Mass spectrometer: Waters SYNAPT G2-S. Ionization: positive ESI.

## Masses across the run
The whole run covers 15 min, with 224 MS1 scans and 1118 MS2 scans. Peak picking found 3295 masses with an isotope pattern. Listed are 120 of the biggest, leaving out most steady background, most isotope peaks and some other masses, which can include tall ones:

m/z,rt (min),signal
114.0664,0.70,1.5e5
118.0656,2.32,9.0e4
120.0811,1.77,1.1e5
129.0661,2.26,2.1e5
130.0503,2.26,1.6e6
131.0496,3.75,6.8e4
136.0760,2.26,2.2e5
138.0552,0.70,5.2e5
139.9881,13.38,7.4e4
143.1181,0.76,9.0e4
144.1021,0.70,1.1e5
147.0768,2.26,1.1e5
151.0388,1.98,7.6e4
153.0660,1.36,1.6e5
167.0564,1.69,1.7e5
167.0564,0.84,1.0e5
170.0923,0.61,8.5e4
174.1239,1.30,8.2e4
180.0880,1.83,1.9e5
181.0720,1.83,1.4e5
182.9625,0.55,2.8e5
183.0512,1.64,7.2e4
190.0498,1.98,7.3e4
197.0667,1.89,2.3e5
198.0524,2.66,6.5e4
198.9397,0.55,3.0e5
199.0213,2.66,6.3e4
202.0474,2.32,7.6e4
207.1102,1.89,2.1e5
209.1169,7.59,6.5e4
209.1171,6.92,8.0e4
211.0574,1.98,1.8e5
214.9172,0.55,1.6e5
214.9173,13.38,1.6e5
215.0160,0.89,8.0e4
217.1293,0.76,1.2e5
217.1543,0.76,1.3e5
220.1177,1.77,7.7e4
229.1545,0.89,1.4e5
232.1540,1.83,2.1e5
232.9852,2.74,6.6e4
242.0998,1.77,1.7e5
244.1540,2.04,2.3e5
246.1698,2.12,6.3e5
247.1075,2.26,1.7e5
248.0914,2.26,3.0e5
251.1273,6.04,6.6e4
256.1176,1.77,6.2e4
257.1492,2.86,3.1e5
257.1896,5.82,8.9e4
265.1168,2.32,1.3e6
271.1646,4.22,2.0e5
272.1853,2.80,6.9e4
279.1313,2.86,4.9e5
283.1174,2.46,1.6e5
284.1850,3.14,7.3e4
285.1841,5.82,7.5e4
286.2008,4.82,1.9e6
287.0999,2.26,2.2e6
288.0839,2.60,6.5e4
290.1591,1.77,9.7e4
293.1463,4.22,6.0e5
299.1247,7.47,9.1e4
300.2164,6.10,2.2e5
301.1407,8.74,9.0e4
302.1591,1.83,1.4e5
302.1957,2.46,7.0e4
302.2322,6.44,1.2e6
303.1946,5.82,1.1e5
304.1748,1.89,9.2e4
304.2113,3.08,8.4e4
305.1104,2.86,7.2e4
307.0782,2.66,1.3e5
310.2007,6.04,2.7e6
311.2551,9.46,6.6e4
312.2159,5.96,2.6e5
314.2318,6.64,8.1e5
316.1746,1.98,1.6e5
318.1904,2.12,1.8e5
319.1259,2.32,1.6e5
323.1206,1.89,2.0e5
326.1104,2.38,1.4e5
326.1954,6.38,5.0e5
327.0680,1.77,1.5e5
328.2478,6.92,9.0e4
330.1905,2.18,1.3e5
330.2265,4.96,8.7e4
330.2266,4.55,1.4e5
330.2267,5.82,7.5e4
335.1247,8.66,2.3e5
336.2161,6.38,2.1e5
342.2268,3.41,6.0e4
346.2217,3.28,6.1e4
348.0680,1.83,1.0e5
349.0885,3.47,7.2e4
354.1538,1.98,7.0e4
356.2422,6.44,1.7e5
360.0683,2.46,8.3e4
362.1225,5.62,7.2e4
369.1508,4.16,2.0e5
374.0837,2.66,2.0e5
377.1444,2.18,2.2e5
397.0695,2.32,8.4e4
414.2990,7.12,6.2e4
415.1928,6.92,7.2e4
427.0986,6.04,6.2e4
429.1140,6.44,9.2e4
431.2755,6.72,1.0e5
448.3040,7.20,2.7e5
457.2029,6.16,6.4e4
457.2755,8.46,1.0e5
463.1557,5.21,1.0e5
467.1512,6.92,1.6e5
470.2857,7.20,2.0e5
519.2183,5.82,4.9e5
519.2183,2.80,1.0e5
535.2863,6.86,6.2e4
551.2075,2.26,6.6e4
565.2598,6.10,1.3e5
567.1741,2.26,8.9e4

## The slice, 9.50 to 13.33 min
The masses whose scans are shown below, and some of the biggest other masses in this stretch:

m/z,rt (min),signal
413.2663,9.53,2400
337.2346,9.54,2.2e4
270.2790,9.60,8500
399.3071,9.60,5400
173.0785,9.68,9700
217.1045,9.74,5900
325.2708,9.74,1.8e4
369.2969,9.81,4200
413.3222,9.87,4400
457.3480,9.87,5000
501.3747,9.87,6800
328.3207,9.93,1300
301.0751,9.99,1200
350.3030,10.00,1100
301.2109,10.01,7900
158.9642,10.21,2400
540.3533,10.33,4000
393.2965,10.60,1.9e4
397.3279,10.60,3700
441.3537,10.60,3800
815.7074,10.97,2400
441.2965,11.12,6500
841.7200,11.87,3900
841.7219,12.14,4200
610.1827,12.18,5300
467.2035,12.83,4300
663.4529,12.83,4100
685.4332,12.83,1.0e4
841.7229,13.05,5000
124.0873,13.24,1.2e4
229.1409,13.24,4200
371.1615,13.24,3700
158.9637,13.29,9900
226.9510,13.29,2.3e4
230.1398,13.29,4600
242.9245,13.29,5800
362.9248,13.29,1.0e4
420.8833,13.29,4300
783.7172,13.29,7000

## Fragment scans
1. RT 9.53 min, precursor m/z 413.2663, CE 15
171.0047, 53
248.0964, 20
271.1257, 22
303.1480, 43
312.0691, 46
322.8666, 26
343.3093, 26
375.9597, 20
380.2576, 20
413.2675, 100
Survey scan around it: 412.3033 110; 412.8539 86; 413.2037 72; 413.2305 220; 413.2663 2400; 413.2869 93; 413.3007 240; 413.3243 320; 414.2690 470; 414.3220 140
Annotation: [M+Na]+ of C24H38O4; a weak lead is Diisooctyl phthalate, CC(C)CCCCCOC(=O)c1ccccc1C(=O)OCCCCCC(C)C or something close to it.

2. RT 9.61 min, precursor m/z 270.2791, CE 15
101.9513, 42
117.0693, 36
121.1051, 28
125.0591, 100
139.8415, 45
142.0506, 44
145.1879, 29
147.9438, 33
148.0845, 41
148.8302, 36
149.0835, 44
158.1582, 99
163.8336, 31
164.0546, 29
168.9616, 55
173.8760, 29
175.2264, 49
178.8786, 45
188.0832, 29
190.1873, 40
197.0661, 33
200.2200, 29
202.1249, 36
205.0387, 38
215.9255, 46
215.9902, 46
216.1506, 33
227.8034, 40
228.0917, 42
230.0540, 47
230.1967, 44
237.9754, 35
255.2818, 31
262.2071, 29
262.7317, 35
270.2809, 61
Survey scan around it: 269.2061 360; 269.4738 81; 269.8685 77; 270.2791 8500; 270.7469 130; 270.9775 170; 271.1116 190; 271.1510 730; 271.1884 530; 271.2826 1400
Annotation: Ion formula C17H36NO+; adduct and structure open. A better scan would help confirm this. Some main peaks are unassigned, so the spectrum may be mixed.

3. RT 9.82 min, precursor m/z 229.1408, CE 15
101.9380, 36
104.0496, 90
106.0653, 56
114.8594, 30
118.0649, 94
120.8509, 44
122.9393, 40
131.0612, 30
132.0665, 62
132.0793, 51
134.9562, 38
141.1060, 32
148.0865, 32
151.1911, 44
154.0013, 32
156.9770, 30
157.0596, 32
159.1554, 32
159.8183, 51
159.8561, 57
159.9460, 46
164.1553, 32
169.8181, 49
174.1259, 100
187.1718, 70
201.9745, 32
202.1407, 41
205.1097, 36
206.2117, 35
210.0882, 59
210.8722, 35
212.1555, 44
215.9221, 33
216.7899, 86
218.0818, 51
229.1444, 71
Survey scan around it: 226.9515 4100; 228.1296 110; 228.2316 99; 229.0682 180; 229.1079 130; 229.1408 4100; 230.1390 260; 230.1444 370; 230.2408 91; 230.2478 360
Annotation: Low-mass fragments fit 106.0653 C7H8N+, 104.0496 C7H6N+. No confident formula. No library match.

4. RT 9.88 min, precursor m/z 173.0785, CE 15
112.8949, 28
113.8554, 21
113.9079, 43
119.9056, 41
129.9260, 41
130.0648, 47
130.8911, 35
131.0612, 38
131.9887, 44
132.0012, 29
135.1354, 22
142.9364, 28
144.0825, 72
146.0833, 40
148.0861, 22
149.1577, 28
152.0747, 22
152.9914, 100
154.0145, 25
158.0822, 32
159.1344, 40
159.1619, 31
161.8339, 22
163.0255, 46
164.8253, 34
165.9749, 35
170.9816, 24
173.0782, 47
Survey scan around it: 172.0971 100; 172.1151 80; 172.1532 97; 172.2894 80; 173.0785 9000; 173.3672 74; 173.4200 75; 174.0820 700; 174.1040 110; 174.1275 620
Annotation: No confident formula. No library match.

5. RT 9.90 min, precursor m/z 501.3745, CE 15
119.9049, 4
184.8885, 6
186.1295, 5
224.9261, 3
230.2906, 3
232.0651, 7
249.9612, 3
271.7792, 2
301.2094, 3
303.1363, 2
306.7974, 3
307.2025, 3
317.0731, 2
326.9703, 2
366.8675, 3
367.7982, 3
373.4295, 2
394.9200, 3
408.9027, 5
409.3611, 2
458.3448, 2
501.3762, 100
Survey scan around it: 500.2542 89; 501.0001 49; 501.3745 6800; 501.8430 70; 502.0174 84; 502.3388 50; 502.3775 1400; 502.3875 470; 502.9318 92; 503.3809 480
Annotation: Best ion formula, uncertain: C26H54NaO7+. This ion alone may not settle the call.

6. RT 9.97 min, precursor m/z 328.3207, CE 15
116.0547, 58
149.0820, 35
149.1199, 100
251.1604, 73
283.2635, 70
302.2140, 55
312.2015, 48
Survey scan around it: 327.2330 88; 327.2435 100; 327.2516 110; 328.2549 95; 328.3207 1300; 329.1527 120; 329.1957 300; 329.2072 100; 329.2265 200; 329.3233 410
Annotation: Best ion formula, uncertain: C20H42NO2+. Some main peaks are unassigned, so the spectrum may be mixed.

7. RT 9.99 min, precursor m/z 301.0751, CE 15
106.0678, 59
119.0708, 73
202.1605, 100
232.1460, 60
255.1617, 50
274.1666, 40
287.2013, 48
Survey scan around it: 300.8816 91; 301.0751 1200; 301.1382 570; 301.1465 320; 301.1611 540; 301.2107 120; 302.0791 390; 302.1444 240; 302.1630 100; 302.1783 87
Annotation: Ion formula C18H15NaOP+; adduct and structure open. This ion alone may not settle the call. Some main peaks are unassigned, so the spectrum may be mixed. The spectrum may be mixed.

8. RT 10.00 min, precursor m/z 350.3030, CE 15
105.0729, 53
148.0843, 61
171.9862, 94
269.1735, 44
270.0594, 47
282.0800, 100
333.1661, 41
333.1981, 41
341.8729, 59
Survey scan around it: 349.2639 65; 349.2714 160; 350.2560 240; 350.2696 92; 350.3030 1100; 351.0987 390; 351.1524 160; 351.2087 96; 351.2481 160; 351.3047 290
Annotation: Best ion formula, uncertain: C20H41NNaO2+. This ion alone may not settle the call. Some main peaks are unassigned, so the spectrum may be mixed.

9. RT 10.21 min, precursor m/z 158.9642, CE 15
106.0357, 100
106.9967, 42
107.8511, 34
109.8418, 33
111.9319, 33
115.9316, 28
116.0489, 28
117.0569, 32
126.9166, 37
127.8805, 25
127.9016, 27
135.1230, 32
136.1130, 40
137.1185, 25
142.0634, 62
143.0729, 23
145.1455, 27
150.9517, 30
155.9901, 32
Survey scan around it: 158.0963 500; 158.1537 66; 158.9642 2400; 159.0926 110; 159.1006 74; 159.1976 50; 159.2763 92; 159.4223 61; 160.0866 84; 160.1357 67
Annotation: No confident formula. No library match.

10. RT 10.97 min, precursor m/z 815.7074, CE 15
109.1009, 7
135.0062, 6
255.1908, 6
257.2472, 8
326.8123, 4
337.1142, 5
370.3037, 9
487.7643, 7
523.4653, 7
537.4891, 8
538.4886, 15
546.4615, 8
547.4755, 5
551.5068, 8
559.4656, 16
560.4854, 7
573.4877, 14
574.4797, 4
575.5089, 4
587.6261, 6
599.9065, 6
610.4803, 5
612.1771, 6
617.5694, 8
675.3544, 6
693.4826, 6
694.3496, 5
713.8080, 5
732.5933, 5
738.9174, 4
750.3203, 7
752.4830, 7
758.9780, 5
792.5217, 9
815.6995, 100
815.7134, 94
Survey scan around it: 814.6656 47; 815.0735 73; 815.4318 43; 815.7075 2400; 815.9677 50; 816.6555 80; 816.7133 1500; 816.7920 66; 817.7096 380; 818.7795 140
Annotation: Best ion formula, uncertain: C50H96NaO6+. The call may need more than this one scan.

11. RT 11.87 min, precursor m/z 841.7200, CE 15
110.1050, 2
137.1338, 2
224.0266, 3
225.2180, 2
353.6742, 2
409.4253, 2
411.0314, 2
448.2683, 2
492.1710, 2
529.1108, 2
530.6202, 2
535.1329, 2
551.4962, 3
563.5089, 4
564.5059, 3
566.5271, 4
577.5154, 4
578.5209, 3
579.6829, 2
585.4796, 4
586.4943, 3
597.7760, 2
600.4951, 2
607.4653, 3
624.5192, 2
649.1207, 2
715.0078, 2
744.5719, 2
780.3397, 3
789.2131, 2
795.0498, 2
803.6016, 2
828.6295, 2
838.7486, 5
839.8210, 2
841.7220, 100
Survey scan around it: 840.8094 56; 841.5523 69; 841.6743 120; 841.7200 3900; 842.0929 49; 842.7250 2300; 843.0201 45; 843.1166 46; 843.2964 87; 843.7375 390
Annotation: Best ion formula, uncertain: C52H98NaO6+. This ion alone may not settle the call.

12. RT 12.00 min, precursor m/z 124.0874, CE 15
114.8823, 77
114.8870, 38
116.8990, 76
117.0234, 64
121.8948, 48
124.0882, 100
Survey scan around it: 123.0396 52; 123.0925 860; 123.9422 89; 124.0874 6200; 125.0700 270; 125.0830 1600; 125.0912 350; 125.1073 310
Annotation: Best ion formula, uncertain: C6H10N3+. A better scan would help confirm this. Some main peaks are unassigned, so the spectrum may be mixed.

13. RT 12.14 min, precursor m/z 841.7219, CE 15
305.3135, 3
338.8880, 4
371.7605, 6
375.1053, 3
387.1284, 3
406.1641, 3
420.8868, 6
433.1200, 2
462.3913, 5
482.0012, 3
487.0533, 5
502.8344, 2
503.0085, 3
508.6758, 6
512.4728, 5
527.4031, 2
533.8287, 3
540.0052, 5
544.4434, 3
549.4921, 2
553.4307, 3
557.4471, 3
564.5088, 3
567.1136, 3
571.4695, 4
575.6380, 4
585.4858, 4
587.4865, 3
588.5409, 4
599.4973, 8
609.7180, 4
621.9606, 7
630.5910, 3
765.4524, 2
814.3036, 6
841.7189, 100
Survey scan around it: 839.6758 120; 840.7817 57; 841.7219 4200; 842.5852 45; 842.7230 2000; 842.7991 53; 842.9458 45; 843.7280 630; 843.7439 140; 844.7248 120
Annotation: Best ion formula, uncertain: C52H98NaO6+. This ion alone may not settle the call.

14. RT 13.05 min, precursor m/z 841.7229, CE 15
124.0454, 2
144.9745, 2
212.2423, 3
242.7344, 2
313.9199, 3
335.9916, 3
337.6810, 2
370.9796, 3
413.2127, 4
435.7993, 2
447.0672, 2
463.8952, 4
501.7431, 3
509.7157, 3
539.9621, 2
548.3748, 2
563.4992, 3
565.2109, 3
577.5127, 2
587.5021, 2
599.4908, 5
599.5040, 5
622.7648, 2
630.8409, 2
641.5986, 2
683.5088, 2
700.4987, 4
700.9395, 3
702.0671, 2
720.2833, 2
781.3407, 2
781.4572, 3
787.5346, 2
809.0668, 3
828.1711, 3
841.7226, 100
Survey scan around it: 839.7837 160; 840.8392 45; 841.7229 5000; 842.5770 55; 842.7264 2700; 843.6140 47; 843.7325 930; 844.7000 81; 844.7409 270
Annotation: Best ion formula, uncertain: C52H98NaO6+. This ion alone may not settle the call.

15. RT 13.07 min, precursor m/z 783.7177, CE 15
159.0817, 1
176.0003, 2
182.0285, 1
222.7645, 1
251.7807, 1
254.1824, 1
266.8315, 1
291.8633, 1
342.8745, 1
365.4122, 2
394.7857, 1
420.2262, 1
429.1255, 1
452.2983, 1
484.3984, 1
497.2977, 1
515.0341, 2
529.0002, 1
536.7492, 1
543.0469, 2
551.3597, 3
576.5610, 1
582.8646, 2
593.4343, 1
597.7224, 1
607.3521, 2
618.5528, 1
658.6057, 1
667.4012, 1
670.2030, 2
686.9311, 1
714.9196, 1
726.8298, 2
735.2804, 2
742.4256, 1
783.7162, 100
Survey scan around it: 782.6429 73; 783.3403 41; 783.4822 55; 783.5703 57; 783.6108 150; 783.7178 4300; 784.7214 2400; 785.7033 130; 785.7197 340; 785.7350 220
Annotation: Best ion formula, uncertain: C47H95N2O6+. This ion alone may not settle the call.

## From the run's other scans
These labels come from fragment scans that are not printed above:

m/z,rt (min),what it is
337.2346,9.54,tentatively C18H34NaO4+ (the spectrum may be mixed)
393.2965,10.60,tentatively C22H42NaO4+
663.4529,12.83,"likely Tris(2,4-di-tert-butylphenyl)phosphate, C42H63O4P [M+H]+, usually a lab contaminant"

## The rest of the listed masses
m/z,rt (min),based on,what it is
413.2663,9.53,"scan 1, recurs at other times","tentatively Diisooctyl phthalate or an isomer, C24H38O4 [M+Na]+, usually a lab contaminant (perhaps background, or a peak's tail)"
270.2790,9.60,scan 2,probably C17H36NO+ (the spectrum may be mixed)
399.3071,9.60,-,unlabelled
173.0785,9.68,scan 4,unlabelled
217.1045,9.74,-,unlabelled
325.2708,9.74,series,"probably a PEG-type polymer or detergent, in a series 44.026 Da apart in neutral mass"
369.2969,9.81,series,"probably a PEG-type polymer or detergent, in a series 44.026 Da apart in neutral mass"
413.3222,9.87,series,"probably a PEG-type polymer or detergent, in a series 44.026 Da apart in neutral mass"
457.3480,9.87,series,"probably a PEG-type polymer or detergent, in a series 44.026 Da apart in neutral mass"
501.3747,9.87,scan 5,"tentatively C26H54NaO7+, in a PEG-type series, so probably a contaminant"
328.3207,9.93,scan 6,tentatively C20H42NO2+ (the spectrum may be mixed)
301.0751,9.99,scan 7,probably C18H15NaOP+ (the spectrum may be mixed)
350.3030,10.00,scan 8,tentatively C20H41NNaO2+ (the spectrum may be mixed)
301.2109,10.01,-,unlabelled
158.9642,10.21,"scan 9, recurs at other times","unlabelled (perhaps background, or a peak's tail)"
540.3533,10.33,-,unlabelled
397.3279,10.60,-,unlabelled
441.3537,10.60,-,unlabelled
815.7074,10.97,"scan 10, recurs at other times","tentatively C50H96NaO6+ (perhaps background, or a peak's tail)"
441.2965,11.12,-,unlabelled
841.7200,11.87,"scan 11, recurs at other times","tentatively C52H98NaO6+ (perhaps background, or a peak's tail)"
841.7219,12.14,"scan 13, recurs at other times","tentatively C52H98NaO6+ (perhaps background, or a peak's tail)"
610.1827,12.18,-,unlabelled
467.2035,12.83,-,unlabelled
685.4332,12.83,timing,"probably [M+Na]+ of the molecule that gives 663.4529 (likely Tris(2,4-di-tert-butylphenyl)phosphate), usually a lab contaminant"
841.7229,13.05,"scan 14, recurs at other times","tentatively C52H98NaO6+ (perhaps background, or a peak's tail)"
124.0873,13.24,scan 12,tentatively C6H10N3+ (the spectrum may be mixed)
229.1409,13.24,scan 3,unlabelled
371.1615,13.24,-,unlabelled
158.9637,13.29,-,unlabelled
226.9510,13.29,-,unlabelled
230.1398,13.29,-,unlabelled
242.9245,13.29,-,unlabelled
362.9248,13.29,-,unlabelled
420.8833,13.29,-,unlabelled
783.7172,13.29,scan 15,tentatively C47H95N2O6+

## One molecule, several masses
- At 12.83 min, 2 masses probably come from one molecule, likely Tris(2,4-di-tert-butylphenyl)phosphate (C42H63O4P), usually a lab contaminant: 663.4529 [M+H]+ and 685.4332 [M+Na]+.